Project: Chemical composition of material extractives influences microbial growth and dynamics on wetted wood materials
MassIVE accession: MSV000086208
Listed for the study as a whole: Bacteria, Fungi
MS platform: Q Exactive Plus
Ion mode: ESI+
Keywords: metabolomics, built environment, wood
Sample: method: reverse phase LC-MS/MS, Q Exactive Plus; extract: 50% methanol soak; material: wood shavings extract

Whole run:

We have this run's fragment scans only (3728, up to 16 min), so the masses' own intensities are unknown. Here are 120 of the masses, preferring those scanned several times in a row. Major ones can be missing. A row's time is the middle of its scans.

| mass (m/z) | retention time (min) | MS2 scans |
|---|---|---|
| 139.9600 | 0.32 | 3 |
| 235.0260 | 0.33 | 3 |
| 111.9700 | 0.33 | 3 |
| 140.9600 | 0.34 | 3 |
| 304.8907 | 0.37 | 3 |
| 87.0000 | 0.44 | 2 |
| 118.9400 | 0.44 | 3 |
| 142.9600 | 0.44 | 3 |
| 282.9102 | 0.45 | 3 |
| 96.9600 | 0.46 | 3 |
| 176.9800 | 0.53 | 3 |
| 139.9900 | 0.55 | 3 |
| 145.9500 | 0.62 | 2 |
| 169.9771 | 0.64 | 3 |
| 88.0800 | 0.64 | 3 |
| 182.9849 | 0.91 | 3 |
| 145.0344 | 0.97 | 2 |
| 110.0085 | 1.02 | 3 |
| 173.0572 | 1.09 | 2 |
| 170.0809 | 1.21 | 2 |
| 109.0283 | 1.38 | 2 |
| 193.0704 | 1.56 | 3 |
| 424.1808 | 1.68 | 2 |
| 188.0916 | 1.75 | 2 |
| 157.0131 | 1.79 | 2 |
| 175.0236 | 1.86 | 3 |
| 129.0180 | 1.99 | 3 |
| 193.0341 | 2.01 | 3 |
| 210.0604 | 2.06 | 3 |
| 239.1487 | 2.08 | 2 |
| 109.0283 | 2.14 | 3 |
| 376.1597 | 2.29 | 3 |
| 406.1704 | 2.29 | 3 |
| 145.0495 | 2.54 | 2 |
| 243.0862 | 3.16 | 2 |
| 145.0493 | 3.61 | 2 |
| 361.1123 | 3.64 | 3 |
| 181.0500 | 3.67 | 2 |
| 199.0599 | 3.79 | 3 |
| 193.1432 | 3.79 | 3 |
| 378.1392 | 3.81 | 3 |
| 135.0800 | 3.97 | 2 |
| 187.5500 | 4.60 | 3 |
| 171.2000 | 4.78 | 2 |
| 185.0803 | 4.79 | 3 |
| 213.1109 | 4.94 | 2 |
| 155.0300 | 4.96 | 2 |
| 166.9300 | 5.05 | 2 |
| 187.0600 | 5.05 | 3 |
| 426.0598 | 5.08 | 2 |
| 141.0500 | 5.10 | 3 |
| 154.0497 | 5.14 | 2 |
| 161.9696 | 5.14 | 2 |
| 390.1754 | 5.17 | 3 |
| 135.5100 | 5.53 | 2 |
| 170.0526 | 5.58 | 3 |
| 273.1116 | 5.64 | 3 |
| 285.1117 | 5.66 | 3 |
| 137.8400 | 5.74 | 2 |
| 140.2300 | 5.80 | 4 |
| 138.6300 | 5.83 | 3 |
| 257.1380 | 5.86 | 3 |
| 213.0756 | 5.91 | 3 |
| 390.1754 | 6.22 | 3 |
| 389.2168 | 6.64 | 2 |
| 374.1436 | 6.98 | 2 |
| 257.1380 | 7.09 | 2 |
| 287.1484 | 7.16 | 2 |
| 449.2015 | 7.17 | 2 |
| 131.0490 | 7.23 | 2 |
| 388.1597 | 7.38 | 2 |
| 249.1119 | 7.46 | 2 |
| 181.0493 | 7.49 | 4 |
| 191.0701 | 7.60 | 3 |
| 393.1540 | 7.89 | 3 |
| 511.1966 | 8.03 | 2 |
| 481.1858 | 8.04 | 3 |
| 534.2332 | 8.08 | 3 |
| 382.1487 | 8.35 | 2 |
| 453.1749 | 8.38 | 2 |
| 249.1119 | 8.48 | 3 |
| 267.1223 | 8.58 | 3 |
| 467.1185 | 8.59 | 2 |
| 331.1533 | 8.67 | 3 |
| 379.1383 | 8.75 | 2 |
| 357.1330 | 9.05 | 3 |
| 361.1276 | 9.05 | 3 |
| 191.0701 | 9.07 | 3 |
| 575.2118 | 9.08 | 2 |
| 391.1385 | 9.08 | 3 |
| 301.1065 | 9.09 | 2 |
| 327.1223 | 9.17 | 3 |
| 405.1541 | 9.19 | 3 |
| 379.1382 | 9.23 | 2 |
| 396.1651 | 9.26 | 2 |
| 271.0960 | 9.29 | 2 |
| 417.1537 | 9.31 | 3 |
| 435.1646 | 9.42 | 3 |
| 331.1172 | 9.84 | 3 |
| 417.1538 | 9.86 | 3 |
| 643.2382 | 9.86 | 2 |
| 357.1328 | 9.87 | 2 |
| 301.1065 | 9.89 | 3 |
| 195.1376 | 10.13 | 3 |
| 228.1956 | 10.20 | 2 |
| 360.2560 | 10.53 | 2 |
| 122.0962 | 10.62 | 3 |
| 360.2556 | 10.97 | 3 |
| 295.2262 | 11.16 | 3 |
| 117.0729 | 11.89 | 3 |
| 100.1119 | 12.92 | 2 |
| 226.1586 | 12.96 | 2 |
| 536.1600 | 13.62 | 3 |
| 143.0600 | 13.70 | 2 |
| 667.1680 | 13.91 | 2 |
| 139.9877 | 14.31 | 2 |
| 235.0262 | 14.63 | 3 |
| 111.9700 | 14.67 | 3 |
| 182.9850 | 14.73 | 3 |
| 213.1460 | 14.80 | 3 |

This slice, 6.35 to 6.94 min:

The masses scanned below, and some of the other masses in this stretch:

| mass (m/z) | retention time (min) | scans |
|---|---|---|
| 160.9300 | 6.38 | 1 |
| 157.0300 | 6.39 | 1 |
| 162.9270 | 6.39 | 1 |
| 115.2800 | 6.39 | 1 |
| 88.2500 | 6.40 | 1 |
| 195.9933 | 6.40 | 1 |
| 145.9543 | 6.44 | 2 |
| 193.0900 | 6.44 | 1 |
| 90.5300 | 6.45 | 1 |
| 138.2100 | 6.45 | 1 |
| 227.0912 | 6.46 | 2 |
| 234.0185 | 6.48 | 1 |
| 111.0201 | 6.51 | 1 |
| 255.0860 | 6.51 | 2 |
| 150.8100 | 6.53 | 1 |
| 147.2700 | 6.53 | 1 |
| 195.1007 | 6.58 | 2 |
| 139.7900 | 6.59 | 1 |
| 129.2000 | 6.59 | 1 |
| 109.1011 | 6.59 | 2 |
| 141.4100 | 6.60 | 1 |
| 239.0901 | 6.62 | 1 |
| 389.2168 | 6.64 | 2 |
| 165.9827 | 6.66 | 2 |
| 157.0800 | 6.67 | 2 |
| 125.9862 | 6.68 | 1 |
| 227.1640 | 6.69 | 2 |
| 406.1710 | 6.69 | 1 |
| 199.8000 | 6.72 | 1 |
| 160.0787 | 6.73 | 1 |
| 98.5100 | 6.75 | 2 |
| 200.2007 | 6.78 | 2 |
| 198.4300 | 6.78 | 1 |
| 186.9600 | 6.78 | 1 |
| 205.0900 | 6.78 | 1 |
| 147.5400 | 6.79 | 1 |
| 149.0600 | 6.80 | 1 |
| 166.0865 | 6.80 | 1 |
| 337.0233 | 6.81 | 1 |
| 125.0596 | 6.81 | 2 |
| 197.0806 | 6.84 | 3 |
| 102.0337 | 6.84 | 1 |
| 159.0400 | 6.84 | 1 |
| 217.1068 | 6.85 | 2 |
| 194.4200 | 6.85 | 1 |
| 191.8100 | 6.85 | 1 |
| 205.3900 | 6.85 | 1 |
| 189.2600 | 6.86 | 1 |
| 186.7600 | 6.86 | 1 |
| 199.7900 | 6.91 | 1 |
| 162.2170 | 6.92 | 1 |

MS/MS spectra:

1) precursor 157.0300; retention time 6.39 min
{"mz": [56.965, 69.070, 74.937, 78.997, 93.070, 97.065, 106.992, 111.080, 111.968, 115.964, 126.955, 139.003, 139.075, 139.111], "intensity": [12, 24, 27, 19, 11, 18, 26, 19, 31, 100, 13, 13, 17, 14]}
Small ions: 93.070 C7H9+, 69.070 C5H9+.

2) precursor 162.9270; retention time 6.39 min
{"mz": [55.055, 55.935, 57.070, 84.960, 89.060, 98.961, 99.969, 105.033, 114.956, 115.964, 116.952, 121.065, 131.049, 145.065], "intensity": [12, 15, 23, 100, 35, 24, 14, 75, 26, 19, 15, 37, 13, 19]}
Reads as inorganic or metal-containing ion. Estimated probability 0.80.

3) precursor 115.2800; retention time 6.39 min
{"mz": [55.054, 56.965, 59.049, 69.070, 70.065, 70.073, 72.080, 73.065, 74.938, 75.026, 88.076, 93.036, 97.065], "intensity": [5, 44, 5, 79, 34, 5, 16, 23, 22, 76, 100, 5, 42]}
Not annotated.

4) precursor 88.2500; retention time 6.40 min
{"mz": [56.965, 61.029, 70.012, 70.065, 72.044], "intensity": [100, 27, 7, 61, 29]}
No confident match or formula.

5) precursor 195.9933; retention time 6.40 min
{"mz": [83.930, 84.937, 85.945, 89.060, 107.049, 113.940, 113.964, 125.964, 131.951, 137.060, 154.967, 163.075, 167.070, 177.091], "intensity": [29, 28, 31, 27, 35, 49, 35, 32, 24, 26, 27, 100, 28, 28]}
Unknown.

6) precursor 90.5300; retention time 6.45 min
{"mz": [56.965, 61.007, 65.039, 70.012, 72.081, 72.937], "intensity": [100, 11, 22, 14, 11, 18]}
No annotation.

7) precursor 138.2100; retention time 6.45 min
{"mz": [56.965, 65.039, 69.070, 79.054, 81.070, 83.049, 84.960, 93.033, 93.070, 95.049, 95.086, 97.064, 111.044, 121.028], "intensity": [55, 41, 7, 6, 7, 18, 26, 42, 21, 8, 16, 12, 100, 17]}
Unassigned.

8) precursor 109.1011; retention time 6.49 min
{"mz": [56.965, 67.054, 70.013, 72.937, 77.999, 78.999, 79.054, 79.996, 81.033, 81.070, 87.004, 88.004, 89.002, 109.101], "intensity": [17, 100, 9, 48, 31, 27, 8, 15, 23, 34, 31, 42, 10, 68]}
Tentative composition C8H13+.

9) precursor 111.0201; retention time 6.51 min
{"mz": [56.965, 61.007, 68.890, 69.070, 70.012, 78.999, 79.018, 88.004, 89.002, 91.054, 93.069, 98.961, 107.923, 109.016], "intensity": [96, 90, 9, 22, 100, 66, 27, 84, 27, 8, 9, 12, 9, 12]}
No confident match or formula.

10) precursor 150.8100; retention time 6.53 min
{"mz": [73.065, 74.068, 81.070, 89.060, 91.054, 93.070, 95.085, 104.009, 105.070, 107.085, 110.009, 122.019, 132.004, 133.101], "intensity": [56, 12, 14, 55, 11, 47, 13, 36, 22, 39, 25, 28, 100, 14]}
Not annotated.

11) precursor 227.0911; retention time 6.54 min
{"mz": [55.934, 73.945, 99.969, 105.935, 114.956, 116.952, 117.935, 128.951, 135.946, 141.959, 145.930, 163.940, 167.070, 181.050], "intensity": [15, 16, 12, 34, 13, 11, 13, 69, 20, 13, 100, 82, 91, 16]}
Likely formula C11H14O5 ([M+H]+, ion C11H15O5+). Some main peaks are unassigned, so the spectrum may be mixed.

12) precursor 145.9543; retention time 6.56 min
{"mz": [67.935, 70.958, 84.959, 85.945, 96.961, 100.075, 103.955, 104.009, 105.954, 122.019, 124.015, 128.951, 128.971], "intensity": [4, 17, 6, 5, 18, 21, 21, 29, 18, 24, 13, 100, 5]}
Reads as inorganic or metal-containing ion. Estimated probability 0.80.

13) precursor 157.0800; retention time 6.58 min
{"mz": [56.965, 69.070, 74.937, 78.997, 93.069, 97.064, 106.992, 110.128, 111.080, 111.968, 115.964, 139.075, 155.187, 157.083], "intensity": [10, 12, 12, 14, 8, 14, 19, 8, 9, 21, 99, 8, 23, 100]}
Small ions: 93.069 C7H9+, 69.070 C5H9+.

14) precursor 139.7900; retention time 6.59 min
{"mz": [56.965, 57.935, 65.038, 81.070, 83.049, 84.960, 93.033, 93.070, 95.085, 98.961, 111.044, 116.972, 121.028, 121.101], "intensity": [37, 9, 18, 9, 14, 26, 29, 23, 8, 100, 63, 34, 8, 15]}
No annotation.

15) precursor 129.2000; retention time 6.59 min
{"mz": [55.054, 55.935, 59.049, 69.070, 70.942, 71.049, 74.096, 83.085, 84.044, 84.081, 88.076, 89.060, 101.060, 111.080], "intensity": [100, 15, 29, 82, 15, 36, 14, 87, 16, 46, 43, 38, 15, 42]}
No annotation.

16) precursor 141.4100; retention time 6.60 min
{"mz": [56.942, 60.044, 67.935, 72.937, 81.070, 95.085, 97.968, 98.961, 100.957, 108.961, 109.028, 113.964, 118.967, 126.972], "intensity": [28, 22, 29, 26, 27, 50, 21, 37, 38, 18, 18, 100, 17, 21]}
No annotation.

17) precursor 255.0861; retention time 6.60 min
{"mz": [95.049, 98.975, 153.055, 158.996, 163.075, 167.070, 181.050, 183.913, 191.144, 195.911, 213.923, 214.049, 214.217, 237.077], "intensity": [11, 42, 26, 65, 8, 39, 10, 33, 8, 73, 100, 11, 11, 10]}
Tentative composition C12H15O6+. Some main peaks are unassigned, so the spectrum may be mixed.

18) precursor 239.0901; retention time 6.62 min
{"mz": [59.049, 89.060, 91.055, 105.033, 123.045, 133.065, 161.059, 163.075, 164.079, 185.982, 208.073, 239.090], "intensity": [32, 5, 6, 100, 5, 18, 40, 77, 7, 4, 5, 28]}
Tentative composition C12H15O5+. This scan alone may not settle the call. Estimated probability 0.73.
Annotated peaks: m/z 59.049 C3H7O+; m/z 89.060 C4H9O2+; m/z 91.055 C7H7+; m/z 105.033 C7H5O+; m/z 133.065 C9H9O+; m/z 161.059 C10H9O2+ loss of C2H6O3; m/z 163.075 C10H11O2+ loss of C2H4O3; m/z 239.090 C12H15O5+ (precursor)

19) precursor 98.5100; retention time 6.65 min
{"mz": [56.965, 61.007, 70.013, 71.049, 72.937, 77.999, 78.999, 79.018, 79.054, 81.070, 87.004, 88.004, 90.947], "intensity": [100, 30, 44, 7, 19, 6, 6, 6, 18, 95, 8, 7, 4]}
No annotation.

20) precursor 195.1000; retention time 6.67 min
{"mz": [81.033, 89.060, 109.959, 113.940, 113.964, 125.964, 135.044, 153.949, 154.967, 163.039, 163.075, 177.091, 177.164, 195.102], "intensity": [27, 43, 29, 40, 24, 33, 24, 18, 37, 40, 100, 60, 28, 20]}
Likely formula C11H14O3 ([M+H]+, ion C11H15O3+).

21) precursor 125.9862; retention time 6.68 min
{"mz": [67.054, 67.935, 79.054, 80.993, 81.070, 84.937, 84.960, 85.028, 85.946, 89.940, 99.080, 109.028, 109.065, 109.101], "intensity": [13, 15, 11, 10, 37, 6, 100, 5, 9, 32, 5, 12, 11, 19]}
No confident match or formula.

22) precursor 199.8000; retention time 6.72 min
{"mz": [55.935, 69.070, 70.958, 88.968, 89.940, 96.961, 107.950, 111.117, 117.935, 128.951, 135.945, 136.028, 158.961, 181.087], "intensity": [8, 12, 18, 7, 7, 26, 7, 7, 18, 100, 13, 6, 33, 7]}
No confident match or formula.

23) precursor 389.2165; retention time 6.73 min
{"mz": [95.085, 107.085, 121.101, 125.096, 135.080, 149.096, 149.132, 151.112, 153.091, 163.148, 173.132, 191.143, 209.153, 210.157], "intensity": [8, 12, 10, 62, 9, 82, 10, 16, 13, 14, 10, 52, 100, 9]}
Likely formula C19H32O8 ([M+H]+, ion C19H33O8+). Estimated probability 0.99. Likely class: Fatty Acyls.
Annotated peaks: m/z 95.085 C7H11+; m/z 107.085 C8H11+; m/z 121.101 C9H13+; m/z 125.096 C8H13O+; m/z 135.080 C9H11O+; m/z 149.096 C10H13O+; m/z 149.132 C11H17+; m/z 151.112 C10H15O+; m/z 153.091 C9H13O2+; m/z 163.148 C12H19+; m/z 173.132 C13H17+; m/z 191.143 C13H19O+; m/z 209.153 C13H21O2+

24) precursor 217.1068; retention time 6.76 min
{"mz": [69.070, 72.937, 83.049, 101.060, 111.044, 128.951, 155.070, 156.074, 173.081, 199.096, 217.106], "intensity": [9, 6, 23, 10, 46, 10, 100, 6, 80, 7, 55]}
[M+H]+ of C10H16O5; best candidate, uncertain: Lactone G (AA-DEG), O=C1CCCCC(=O)OCCOCCO1. Estimated probability 0.61.
Ranked candidates for C10H16O5 [M+H]+: Lactone G (AA-DEG), O=C1CCCCC(=O)OCCOCCO1: 0.61; other: 0.39
Annotated peaks: m/z 69.070 C5H9+; m/z 83.049 C5H7O+; m/z 101.060 C5H9O2+; m/z 111.044 C6H7O2+; m/z 155.070 C8H11O3+ loss of C2H6O2; m/z 173.081 C8H13O4+ loss of C2H4O; m/z 199.096 C10H15O4+ loss of H2O; m/z 217.106 C10H17O5+ (precursor)

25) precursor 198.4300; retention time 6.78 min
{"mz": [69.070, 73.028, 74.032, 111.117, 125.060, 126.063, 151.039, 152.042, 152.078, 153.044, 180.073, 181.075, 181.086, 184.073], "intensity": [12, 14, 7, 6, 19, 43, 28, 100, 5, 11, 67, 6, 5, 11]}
Unassigned.

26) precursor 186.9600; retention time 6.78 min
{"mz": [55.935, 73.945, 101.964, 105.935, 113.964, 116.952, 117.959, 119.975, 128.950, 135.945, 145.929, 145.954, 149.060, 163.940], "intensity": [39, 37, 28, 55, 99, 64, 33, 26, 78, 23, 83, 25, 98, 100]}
Reads as inorganic or metal-containing ion. Estimated probability 0.80.

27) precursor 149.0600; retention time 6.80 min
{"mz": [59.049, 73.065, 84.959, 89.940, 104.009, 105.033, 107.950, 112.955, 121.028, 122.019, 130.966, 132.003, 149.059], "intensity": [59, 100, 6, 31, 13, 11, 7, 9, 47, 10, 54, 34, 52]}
Ion formula C9H9O2+; adduct and structure open.

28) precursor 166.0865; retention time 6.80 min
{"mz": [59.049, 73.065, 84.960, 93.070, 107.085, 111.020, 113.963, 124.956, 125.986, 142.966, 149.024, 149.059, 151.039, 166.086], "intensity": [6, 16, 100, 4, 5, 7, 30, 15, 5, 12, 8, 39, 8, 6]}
Tentative composition C9H12NO2+. Some main peaks are unassigned, so the spectrum may be mixed.

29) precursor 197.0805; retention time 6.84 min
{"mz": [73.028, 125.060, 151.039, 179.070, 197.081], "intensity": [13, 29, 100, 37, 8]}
[M+H]+ of C10H12O4; best candidate, uncertain: beta-Hydroxypropiovanillone, COc1cc(C(=O)CCO)ccc1O. Estimated probability 0.58. Likely class: Organooxygen compounds.
Ranked candidates for C10H12O4 [M+H]+: beta-Hydroxypropiovanillone, COc1cc(C(=O)CCO)ccc1O: 0.58; 3-hydroxy-1-(3-hydroxy-4-methoxyphenyl)propan-1-one, COc1ccc(C(=O)CCO)cc1O: 0.03; other: 0.39
Annotated peaks: m/z 73.028 C3H5O2+; m/z 125.060 C7H9O2+ loss of C3H4O2; m/z 151.039 C8H7O3+ loss of C2H6O; m/z 179.070 C10H11O3+ loss of H2O; m/z 197.081 C10H13O4+ (precursor)

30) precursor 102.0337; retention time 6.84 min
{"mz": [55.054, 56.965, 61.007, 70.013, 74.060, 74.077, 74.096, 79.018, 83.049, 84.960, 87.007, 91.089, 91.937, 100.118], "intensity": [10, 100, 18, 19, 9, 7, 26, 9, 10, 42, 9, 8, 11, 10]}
Not annotated.

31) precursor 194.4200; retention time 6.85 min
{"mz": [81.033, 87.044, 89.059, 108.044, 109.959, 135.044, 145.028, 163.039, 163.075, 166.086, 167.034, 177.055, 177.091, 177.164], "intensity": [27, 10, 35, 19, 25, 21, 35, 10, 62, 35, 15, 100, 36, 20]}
Not annotated.

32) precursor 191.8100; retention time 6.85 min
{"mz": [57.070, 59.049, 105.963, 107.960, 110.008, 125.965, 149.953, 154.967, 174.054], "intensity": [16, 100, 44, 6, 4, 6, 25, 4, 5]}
Unassigned.

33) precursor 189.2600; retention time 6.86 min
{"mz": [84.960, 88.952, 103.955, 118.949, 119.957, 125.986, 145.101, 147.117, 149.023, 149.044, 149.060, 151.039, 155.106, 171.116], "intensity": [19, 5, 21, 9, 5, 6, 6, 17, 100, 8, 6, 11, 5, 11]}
No confident match or formula.

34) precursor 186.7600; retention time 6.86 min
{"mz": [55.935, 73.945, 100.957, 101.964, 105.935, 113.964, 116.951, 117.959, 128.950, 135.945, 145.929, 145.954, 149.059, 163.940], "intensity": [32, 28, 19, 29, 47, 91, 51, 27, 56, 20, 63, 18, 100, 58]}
Reads as inorganic or metal-containing ion. Estimated probability 0.65.

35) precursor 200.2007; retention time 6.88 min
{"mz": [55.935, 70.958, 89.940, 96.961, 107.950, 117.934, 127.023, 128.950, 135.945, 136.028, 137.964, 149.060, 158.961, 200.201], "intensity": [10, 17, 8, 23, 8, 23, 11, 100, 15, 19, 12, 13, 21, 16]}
Tentative composition C12H26NO+. The call may need more than this one scan. Some main peaks are unassigned, so the spectrum may be mixed.

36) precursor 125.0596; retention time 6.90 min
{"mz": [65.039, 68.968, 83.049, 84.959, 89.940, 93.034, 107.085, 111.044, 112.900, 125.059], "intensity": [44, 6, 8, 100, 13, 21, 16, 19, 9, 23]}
Ion formula C7H9O2+; adduct and structure open. Possibly formed in the source. Some main peaks are unassigned, so the spectrum may be mixed.

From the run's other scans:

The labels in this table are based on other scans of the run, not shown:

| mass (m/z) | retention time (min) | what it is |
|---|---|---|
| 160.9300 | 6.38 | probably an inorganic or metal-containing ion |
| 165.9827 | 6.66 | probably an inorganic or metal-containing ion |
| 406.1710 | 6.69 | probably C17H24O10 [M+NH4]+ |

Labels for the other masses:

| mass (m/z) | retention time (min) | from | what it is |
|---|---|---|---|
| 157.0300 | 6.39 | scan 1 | no label |
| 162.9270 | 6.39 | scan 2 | probably an inorganic or metal-containing ion |
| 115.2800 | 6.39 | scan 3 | no label |
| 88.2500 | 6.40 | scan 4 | no label |
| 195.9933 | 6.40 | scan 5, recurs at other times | no label (perhaps background, or a peak's tail) |
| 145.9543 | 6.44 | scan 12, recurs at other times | probably an inorganic or metal-containing ion (perhaps background, or a peak's tail) |
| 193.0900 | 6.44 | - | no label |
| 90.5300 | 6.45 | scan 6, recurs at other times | no label (perhaps background, or a peak's tail) |
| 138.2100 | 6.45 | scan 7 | no label |
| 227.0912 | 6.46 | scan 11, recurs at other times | probably C11H14O5 [M+H]+ (the spectrum may be mixed) (perhaps background, or a peak's tail) |
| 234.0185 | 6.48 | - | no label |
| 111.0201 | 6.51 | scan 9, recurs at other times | no label (perhaps background, or a peak's tail) |
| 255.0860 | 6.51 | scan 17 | tentatively C12H15O6+ (the spectrum may be mixed) |
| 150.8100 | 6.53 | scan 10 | no label |
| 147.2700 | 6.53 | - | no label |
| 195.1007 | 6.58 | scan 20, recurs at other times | probably C11H14O3 [M+H]+ (perhaps background, or a peak's tail) |
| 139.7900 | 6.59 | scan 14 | no label |
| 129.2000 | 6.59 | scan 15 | no label |
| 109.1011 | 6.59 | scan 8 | tentatively C8H13+ |
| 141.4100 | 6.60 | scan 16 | no label |
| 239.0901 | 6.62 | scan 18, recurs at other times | tentatively C12H15O5+ (perhaps background, or a peak's tail) |
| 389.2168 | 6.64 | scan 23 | probably C19H32O8 [M+H]+ |
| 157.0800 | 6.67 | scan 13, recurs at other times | no label (perhaps background, or a peak's tail) |
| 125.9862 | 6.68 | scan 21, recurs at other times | no label (perhaps background, or a peak's tail) |
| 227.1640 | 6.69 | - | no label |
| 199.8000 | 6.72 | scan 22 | no label |
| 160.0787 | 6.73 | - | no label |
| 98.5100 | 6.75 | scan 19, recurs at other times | no label (perhaps background, or a peak's tail) |
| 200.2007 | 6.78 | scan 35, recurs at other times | tentatively C12H26NO+ (the spectrum may be mixed) (perhaps background, or a peak's tail) |
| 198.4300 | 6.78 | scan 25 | no label |
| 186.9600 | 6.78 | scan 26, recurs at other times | probably an inorganic or metal-containing ion (perhaps background, or a peak's tail) |
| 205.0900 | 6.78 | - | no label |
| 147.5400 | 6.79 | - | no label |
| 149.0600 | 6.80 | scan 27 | probably C9H9O2+ |
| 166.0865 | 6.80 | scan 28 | tentatively C9H12NO2+ (the spectrum may be mixed) |
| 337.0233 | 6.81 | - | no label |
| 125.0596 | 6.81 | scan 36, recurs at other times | probably C7H9O2+ (the spectrum may be mixed) (perhaps background, or a peak's tail) |
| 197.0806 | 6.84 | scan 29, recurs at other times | tentatively beta-Hydroxypropiovanillone, C10H12O4 [M+H]+ (perhaps background, or a peak's tail) |
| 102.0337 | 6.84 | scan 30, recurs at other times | no label (perhaps background, or a peak's tail) |
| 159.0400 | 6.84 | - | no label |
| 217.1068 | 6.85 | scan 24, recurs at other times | tentatively Lactone G (AA-DEG), C10H16O5 [M+H]+, usually a lab contaminant (perhaps background, or a peak's tail) |
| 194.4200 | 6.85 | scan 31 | no label |
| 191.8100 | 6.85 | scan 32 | no label |
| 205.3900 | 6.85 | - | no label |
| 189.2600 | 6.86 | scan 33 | no label |
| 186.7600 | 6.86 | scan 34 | probably an inorganic or metal-containing ion |
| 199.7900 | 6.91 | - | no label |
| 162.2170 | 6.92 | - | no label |